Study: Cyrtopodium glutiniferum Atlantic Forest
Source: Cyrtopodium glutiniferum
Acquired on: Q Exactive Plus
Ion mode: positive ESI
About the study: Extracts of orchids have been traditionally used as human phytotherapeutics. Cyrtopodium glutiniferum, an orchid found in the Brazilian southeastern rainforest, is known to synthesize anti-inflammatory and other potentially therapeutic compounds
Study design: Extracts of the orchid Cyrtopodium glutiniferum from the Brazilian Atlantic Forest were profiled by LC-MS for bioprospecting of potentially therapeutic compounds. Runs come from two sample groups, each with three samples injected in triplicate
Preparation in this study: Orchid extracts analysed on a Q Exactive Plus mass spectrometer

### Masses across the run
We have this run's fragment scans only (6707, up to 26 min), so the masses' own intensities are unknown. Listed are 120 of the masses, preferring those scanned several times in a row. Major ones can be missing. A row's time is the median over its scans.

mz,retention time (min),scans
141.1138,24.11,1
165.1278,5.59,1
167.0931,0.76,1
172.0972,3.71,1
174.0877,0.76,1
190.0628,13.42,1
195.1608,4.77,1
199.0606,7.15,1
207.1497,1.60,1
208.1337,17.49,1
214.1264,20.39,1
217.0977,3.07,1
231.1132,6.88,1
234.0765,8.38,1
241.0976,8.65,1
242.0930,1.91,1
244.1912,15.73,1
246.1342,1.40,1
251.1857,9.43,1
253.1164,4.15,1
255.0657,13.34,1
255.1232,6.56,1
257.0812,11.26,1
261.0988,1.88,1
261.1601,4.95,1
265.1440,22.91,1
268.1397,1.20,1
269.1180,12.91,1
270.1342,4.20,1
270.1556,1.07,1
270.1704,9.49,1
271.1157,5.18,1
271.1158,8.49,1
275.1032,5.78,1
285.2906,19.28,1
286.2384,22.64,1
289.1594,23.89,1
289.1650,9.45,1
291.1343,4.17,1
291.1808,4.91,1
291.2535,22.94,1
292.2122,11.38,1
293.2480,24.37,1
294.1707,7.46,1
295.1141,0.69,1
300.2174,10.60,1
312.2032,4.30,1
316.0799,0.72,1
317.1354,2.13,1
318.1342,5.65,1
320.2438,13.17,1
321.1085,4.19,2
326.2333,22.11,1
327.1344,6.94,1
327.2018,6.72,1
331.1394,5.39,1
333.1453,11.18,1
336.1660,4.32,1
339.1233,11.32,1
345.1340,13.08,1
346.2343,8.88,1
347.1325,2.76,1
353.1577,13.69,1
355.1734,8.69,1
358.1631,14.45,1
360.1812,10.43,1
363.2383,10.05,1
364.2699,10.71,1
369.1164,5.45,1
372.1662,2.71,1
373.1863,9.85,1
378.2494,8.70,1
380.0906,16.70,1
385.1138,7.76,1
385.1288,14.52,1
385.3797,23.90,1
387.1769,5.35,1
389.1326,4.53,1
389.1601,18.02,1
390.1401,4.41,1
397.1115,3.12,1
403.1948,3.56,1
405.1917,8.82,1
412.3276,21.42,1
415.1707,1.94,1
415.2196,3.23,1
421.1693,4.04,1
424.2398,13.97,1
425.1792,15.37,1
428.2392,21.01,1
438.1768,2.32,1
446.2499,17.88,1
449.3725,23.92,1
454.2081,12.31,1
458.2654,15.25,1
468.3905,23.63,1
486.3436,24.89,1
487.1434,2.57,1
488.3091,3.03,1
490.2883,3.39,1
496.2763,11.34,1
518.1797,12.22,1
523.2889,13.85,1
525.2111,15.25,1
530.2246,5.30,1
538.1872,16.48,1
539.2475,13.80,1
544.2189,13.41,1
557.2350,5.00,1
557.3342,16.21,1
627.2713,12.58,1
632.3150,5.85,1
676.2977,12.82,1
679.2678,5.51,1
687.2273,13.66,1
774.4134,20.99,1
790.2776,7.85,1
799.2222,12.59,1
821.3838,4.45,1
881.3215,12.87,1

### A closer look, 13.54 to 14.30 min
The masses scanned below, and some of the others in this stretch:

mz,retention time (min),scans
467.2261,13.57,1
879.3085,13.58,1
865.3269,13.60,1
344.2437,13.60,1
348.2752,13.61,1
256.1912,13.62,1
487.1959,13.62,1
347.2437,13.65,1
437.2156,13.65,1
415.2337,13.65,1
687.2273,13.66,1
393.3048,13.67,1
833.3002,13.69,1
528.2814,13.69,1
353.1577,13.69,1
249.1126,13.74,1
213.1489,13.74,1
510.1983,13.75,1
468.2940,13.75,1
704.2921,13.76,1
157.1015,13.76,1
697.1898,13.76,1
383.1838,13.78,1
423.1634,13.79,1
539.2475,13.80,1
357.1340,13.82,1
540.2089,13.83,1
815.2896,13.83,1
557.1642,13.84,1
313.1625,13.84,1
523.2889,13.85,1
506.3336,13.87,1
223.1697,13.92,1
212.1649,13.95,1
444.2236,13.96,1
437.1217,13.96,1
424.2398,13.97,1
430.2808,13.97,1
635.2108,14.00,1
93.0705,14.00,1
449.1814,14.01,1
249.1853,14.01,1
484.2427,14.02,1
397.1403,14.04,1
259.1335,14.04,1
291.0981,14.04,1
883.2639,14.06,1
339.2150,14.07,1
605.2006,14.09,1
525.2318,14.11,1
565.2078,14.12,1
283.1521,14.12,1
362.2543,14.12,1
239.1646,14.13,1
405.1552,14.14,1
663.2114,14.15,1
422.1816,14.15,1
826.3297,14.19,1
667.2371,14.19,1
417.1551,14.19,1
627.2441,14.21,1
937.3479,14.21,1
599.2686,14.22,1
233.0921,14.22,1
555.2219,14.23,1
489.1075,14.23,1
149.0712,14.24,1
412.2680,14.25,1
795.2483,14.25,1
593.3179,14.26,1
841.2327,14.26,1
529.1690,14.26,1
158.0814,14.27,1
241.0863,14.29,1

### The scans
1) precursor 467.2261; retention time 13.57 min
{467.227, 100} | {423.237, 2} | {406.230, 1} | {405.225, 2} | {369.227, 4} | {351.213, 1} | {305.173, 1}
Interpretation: C22H36NaO9+; most likely C22H36O9 as [M+Na]+. No structure assigned.
Annotated peaks: m/z 305.173 C16H26NaO4+; m/z 369.227 C18H34NaO6+ (C4H2O3 lost); m/z 423.237 C21H36NaO7+ (CO2 lost); m/z 467.227 C22H36NaO9+ precursor

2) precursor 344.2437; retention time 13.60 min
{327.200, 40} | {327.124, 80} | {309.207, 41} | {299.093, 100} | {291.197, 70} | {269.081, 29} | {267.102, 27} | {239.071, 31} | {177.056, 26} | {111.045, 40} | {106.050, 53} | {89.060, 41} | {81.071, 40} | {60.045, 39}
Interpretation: Best ion formula, uncertain: C18H34NO5+.
Annotated peaks: m/z 60.045 C2H6NO+; m/z 81.071 C6H9+; m/z 106.050 C3H8NO3+; m/z 111.045 C6H7O2+; m/z 177.056 C10H9O3+; m/z 291.197 C18H27O3+ (2 H2O + NH3 lost)

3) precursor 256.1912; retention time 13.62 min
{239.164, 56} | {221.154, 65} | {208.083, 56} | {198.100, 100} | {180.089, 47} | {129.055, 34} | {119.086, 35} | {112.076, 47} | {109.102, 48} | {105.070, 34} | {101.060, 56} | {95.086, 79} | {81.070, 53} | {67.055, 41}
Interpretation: Best ion formula, uncertain: C14H26NO3+.
Annotated peaks: m/z 67.055 C5H7+; m/z 81.070 C6H9+; m/z 95.086 C7H11+; m/z 101.060 C5H9O2+; m/z 105.070 C8H9+; m/z 109.102 C8H13+; m/z 119.086 C9H11+; m/z 129.055 C6H9O3+; m/z 221.154 C14H21O2+ (H2O + NH3 lost)

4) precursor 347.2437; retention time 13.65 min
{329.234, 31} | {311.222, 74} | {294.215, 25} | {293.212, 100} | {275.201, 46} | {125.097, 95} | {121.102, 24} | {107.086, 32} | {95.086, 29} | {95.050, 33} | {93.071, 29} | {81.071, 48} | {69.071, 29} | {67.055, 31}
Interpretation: C18H35O6+; most likely C18H34O6 as [M+H]+. No structure assigned.
Annotated peaks: m/z 67.055 C5H7+; m/z 69.071 C5H9+; m/z 81.071 C6H9+; m/z 93.071 C7H9+; m/z 95.050 C6H7O+; m/z 95.086 C7H11+; m/z 107.086 C8H11+; m/z 121.102 C9H13+; m/z 125.097 C8H13O+; m/z 293.212 C18H29O3+ (3 H2O lost); m/z 329.234 C18H33O5+ (H2O lost)

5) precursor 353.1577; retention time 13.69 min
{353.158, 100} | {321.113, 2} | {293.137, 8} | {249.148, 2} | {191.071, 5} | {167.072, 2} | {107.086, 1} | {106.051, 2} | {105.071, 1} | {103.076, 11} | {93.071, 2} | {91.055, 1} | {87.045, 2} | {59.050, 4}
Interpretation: C16H26NaO7+; most likely C16H26O7 as [M+Na]+. No structure assigned.
Annotated peaks: m/z 59.050 C3H7O+; m/z 87.045 C4H7O2+; m/z 91.055 C7H7+; m/z 93.071 C7H9+; m/z 103.076 C5H11O2+; m/z 105.071 C8H9+; m/z 107.086 C8H11+; m/z 167.072 C9H11O3+; m/z 191.071 C11H11O3+; m/z 249.148 C13H22NaO3+; m/z 293.137 C14H22NaO5+ (C2H4O2 lost); m/z 353.158 C16H26NaO7+ precursor

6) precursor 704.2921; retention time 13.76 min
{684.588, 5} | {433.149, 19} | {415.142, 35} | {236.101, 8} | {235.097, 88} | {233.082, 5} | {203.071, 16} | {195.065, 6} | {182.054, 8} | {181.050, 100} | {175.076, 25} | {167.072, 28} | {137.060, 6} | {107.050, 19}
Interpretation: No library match. Formula: undetermined. Low-mass fragments fit 167.072 C9H11O3+, 107.050 C7H7O+.

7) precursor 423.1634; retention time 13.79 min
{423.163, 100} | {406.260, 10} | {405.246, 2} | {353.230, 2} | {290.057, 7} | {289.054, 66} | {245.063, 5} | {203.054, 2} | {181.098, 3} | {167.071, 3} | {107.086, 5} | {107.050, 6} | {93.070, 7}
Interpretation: C19H28NaO9+; most likely C19H28O9 as [M+Na]+. No structure assigned. Class: Prenol lipids.
Annotated peaks: m/z 93.070 C7H9+; m/z 107.050 C7H7O+; m/z 107.086 C8H11+; m/z 167.071 C9H11O3+; m/z 289.054 C9H14NaO9+; m/z 423.163 C19H28NaO9+ precursor

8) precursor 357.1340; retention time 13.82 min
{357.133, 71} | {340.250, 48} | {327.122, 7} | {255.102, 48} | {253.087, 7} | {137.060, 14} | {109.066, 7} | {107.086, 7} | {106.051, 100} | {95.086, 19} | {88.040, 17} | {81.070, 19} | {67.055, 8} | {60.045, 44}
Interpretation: Ion formula C20H21O6+; adduct and structure open. Some main peaks are unassigned, so the spectrum may be mixed.

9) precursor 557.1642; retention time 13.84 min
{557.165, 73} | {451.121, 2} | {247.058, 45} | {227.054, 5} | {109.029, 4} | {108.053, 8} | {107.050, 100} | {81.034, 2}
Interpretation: Tentatively CC(=O)OCC1OC(Oc2ccc(COC(=O)C(O)(CC(=O)O)Cc3ccccc3)cc2)C(O)C(O)C1O or a related isomer (C26H30O12, [M+Na]+).
Annotated peaks: m/z 107.050 C7H7O+; m/z 227.054 C8H12NaO6+; m/z 247.058 C11H12NaO5+; m/z 557.165 C26H30NaO12+ precursor

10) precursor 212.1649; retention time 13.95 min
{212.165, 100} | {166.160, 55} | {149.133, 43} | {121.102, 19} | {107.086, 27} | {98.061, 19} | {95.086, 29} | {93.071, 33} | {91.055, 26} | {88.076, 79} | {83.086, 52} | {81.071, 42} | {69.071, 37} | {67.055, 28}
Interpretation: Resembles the [M+H-H2O]+ spectrum of Dodecanedioic acid (O=C(O)CCCCCCCCCCC(=O)O, m/z 213.1485); the precursor differs by +HN -O. That gives C12H22NO2+. The scaffold is a hypothesis.
Annotated peaks: m/z 67.055 C5H7+; m/z 69.071 C5H9+; m/z 81.071 C6H9+; m/z 83.086 C6H11+; m/z 88.076 C4H10NO+; m/z 91.055 C7H7+; m/z 93.071 C7H9+; m/z 95.086 C7H11+; m/z 107.086 C8H11+; m/z 121.102 C9H13+ (C3H9NO2 lost); m/z 149.133 C11H17+ (CH5NO2 lost); m/z 166.160 C11H20N+ (CH2O2 lost); m/z 212.165 C12H22NO2+ precursor

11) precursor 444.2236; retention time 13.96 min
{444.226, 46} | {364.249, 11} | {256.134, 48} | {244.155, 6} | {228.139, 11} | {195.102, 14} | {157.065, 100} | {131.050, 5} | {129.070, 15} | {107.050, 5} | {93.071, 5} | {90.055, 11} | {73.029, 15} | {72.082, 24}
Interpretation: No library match. Formula: undetermined. Low-mass fragments fit 157.065 C11H9O+, 129.070 C10H9+, 90.055 C3H8NO2+, 73.029 C3H5O2+, 72.082 C4H10N+.

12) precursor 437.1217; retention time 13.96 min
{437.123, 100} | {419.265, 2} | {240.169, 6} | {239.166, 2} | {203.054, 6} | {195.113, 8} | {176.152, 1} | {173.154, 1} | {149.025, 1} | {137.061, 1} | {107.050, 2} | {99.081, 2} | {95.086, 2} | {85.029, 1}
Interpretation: Ion formula C19H26KO9+; adduct and structure open. Another ion of the same compound would help confirm this.

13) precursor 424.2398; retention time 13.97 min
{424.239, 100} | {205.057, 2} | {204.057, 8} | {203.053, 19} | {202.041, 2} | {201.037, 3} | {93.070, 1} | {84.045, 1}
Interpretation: Best ion formula, uncertain: C21H36NaO7+. What was isolated is the M+1 isotope of that ion.

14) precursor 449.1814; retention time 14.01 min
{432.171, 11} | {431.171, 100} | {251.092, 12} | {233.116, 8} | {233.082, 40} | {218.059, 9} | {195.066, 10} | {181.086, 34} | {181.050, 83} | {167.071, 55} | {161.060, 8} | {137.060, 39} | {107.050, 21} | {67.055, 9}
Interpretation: C23H29O9+; most likely C23H28O9 as [M+H]+. No structure assigned. Class: Furanoid lignans.
Annotated peaks: m/z 67.055 C5H7+; m/z 107.050 C7H7O+; m/z 137.060 C8H9O2+; m/z 161.060 C10H9O2+; m/z 167.071 C9H11O3+; m/z 181.050 C9H9O4+; m/z 195.066 C10H11O4+; m/z 233.082 C13H13O4+; m/z 251.092 C13H15O5+

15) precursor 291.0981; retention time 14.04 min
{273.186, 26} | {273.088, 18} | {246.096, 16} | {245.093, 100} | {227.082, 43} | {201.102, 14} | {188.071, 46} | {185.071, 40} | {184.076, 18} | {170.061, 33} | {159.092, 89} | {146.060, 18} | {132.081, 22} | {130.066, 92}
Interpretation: Ion formula C14H15N2O5+; adduct and structure open. Class: Carboxylic acids and derivatives.
Annotated peaks: m/z 130.066 C9H8N+; m/z 132.081 C9H10N+; m/z 146.060 C9H8NO+; m/z 159.092 C10H11N2+; m/z 170.061 C11H8NO+; m/z 184.076 C12H10NO+; m/z 185.071 C11H9N2O+; m/z 188.071 C11H10NO2+; m/z 227.082 C13H11N2O2+ (CH2O2 + H2O lost); m/z 245.093 C13H13N2O3+ (CH2O2 lost); m/z 273.088 C14H13N2O4+ (H2O lost)

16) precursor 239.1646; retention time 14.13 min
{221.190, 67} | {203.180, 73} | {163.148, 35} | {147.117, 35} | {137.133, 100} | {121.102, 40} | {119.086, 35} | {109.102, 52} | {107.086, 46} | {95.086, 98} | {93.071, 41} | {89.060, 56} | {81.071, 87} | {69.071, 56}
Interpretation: Level 3: related to the [M+H]+ ion of 1-methyl-4-(6-methylhept-5-en-2-yl)-2,3-dioxabicyclo[2.2.2]oct-5-ene, CC(C)=CCCC(C)C12C=CC(C)(CC1)OO2, with +O -CH2 (+1.9793 Da). So [M+H]+ of C14H22O3. The scaffold is a hypothesis.
Annotated peaks: m/z 69.071 C5H9+; m/z 81.071 C6H9+; m/z 93.071 C7H9+; m/z 95.086 C7H11+; m/z 107.086 C8H11+; m/z 109.102 C8H13+; m/z 119.086 C9H11+; m/z 121.102 C9H13+; m/z 147.117 C11H15+ (C3H8O3 lost)

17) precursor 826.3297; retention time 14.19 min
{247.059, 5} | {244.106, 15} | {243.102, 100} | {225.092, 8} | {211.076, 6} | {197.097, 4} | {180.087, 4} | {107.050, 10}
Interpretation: C42H52NO16+; most likely C21H24O8 as [2M+NH4]+. No structure assigned. Another ion of the same compound would help confirm this.
Annotated peaks: m/z 107.050 C7H7O+; m/z 211.076 C14H11O2+; m/z 225.092 C15H13O2+; m/z 243.102 C15H15O3+

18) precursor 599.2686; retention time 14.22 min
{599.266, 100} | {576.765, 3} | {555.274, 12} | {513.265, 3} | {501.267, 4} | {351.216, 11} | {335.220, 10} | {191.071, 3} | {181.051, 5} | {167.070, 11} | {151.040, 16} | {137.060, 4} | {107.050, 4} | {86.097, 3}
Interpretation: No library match. Formula: undetermined. Low-mass fragments fit 151.040 C8H7O3+, 107.050 C7H7O+, 86.097 C5H12N+.

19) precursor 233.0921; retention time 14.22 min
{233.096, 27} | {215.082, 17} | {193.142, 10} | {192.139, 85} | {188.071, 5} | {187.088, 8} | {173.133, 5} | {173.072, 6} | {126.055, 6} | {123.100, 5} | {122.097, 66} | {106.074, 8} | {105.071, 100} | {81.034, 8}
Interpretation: Best ion formula, uncertain: C12H13N2O3+.

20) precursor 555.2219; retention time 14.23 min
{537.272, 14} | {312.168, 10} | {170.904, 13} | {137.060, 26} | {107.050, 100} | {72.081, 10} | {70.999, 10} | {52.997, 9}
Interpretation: C25H40KO11+; most likely C25H40O11 as [M+K]+. No structure assigned. Another ion of the same compound would help confirm this.
Annotated peaks: m/z 107.050 C7H7O+; m/z 137.060 C8H9O2+

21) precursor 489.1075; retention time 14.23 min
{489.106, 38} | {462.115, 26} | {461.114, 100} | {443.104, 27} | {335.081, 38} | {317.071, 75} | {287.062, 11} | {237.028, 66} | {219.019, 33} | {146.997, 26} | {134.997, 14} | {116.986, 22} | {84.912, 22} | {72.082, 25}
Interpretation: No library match. Formula: undetermined. Precursor loses CO to 461.114, CH2O2 to 443.104.

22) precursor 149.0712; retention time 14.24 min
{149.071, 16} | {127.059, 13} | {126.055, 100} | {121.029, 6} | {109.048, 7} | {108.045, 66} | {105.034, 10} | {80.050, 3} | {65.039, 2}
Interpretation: Best ion formula, uncertain: C8H9N2O+. Some main peaks are unassigned, so the spectrum may be mixed.

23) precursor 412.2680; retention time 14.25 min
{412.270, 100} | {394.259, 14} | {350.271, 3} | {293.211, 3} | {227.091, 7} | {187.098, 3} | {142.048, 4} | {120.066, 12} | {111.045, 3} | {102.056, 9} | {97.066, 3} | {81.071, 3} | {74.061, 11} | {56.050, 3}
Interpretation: Best ion formula, uncertain: C20H39NNaO6+. Another ion of the same compound would help confirm this.
Annotated peaks: m/z 56.050 C3H6N+; m/z 74.061 C3H8NO+; m/z 81.071 C6H9+; m/z 97.066 C6H9O+; m/z 102.056 C4H8NO2+; m/z 111.045 C6H7O2+; m/z 120.066 C4H10NO3+; m/z 142.048 C4H9NNaO3+; m/z 187.098 C9H15O4+; m/z 227.091 C9H16NaO5+; m/z 293.211 C16H30NaO3+; m/z 394.259 C20H37NNaO5+ (H2O lost); m/z 412.270 C20H39NNaO6+ precursor

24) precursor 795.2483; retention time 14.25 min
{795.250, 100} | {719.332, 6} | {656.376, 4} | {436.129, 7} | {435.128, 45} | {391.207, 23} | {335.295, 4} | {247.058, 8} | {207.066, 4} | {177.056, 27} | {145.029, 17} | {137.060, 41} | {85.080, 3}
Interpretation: C38H44NaO17+; most likely C38H44O17 as [M+Na]+. No structure assigned.
Annotated peaks: m/z 137.060 C8H9O2+; m/z 145.029 C9H5O2+; m/z 177.056 C10H9O3+; m/z 207.066 C11H11O4+; m/z 391.207 C29H27O+; m/z 435.128 C19H24NaO10+; m/z 795.250 C38H44NaO17+ precursor

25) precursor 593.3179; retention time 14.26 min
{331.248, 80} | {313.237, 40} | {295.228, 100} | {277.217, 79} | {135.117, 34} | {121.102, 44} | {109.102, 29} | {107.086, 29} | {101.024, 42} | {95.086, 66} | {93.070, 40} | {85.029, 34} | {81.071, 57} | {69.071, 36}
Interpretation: Best ion formula, uncertain: C28H49O13+.
Annotated peaks: m/z 69.071 C5H9+; m/z 81.071 C6H9+; m/z 85.029 C4H5O2+; m/z 93.070 C7H9+; m/z 95.086 C7H11+; m/z 101.024 C4H5O3+; m/z 107.086 C8H11+; m/z 109.102 C8H13+; m/z 121.102 C9H13+; m/z 135.117 C10H15+; m/z 277.217 C18H29O2+; m/z 295.228 C18H31O3+

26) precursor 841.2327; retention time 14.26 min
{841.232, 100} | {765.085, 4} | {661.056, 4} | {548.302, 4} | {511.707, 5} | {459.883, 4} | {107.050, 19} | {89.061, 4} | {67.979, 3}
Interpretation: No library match. Formula: undetermined. Low-mass fragments fit 107.050 C7H7O+, 89.061 C4H9O2+.

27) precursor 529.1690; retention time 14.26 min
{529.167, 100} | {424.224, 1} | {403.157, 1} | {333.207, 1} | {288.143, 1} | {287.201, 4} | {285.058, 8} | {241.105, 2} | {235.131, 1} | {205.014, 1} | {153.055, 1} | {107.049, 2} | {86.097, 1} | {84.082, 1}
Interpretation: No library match. Formula: undetermined. Low-mass fragments fit 107.049 C7H7O+, 86.097 C5H12N+, 84.082 C5H10N+.

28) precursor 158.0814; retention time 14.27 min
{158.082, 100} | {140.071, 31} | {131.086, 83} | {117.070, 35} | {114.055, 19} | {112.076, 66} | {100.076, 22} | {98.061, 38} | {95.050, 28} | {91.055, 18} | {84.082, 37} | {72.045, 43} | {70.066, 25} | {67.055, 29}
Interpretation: C7H12NO3+; most likely C7H11NO3 as [M+H]+. No structure assigned.
Annotated peaks: m/z 67.055 C5H7+ (C2H5NO3 lost); m/z 70.066 C4H8N+ (C3H4O3 lost); m/z 72.045 C3H6NO+ (C4H6O2 lost); m/z 84.082 C5H10N+ (C2H2O3 lost); m/z 95.050 C6H7O+ (CH5NO2 lost); m/z 98.061 C5H8NO+ (C2H4O2 lost); m/z 100.076 C5H10NO+ (C2H2O2 lost); m/z 112.076 C6H10NO+ (CH2O2 lost); m/z 114.055 C5H8NO2+ (C2H4O lost); m/z 140.071 C7H10NO2+ (H2O lost); m/z 158.082 C7H12NO3+ precursor

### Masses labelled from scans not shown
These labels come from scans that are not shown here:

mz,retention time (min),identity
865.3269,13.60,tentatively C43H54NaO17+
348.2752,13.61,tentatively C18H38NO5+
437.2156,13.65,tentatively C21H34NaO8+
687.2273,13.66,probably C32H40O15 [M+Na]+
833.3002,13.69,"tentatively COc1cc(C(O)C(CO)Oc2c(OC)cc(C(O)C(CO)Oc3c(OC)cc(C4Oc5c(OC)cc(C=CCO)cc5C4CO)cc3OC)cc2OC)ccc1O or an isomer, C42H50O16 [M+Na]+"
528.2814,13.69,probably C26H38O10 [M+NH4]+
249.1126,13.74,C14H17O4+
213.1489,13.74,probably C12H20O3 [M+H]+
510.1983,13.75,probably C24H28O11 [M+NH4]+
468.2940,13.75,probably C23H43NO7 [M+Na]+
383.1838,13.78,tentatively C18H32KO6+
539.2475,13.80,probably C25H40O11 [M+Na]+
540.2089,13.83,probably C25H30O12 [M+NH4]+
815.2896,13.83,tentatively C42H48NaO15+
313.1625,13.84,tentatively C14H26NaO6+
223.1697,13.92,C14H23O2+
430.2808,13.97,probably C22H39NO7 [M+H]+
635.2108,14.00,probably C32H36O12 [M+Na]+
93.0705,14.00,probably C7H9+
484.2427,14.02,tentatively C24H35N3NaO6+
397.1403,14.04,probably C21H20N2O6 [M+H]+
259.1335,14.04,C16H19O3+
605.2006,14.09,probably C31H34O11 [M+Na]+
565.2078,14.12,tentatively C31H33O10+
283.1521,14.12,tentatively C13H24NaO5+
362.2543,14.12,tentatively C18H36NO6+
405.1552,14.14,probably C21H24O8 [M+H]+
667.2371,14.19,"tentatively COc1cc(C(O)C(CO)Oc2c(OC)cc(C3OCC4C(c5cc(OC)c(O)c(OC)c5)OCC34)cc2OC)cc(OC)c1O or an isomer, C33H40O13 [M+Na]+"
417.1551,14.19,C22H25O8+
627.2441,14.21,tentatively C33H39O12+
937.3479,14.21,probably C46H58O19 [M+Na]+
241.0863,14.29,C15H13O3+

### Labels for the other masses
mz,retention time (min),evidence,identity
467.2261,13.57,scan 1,probably C22H36O9 [M+Na]+
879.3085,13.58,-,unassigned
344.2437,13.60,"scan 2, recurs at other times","tentatively C18H34NO5+ (perhaps background, or a peak's tail)"
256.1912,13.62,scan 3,tentatively C14H26NO3+
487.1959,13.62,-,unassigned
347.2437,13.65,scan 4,probably C18H34O6 [M+H]+
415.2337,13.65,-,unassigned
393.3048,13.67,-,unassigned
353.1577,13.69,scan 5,probably C16H26O7 [M+Na]+
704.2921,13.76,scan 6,unassigned
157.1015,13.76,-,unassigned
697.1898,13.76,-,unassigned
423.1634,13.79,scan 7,probably C19H28O9 [M+Na]+
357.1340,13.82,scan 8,probably C20H21O6+ (the spectrum may be mixed)
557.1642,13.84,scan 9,"tentatively CC(=O)OCC1OC(Oc2ccc(COC(=O)C(O)(CC(=O)O)Cc3ccccc3)cc2)C(O)C(O)C1O or an isomer, C26H30O12 [M+Na]+"
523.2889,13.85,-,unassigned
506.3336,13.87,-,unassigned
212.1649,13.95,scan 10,C12H22NO2+
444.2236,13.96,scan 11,unassigned
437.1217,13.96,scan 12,probably C19H26KO9+
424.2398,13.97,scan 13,perhaps an isotope peak of C21H36NaO7+
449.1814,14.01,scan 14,probably C23H28O9 [M+H]+
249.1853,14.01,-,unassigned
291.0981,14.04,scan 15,C14H15N2O5+
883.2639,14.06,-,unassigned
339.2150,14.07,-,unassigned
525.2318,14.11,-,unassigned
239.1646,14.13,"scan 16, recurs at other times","probably C14H22O3 [M+H]+ (perhaps background, or a peak's tail)"
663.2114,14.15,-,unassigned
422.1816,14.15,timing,probably [M+NH4]+ of the molecule that gives 405.1552 (C21H24O8)
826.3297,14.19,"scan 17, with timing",probably [2M+NH4]+ of the molecule that gives 405.1552 (C21H24O8)
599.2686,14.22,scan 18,unassigned
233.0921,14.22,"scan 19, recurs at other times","tentatively C12H13N2O3+ (perhaps background, or a peak's tail)"
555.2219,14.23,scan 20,probably C25H40O11 [M+K]+
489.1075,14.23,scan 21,unassigned
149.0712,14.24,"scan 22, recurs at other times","tentatively C8H9N2O+ (the spectrum may be mixed) (perhaps background, or a peak's tail)"
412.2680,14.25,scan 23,tentatively C20H39NNaO6+
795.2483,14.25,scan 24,probably C38H44O17 [M+Na]+
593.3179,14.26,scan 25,tentatively C28H49O13+
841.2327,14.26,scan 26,unassigned
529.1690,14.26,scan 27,unassigned
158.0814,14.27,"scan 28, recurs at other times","probably C7H11NO3 [M+H]+ (perhaps background, or a peak's tail)"

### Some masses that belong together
- At 14.14 min, 3 masses probably come from one molecule, C21H24O8: 405.1552 [M+H]+, 422.1816 [M+NH4]+ and 826.3297 [2M+NH4]+.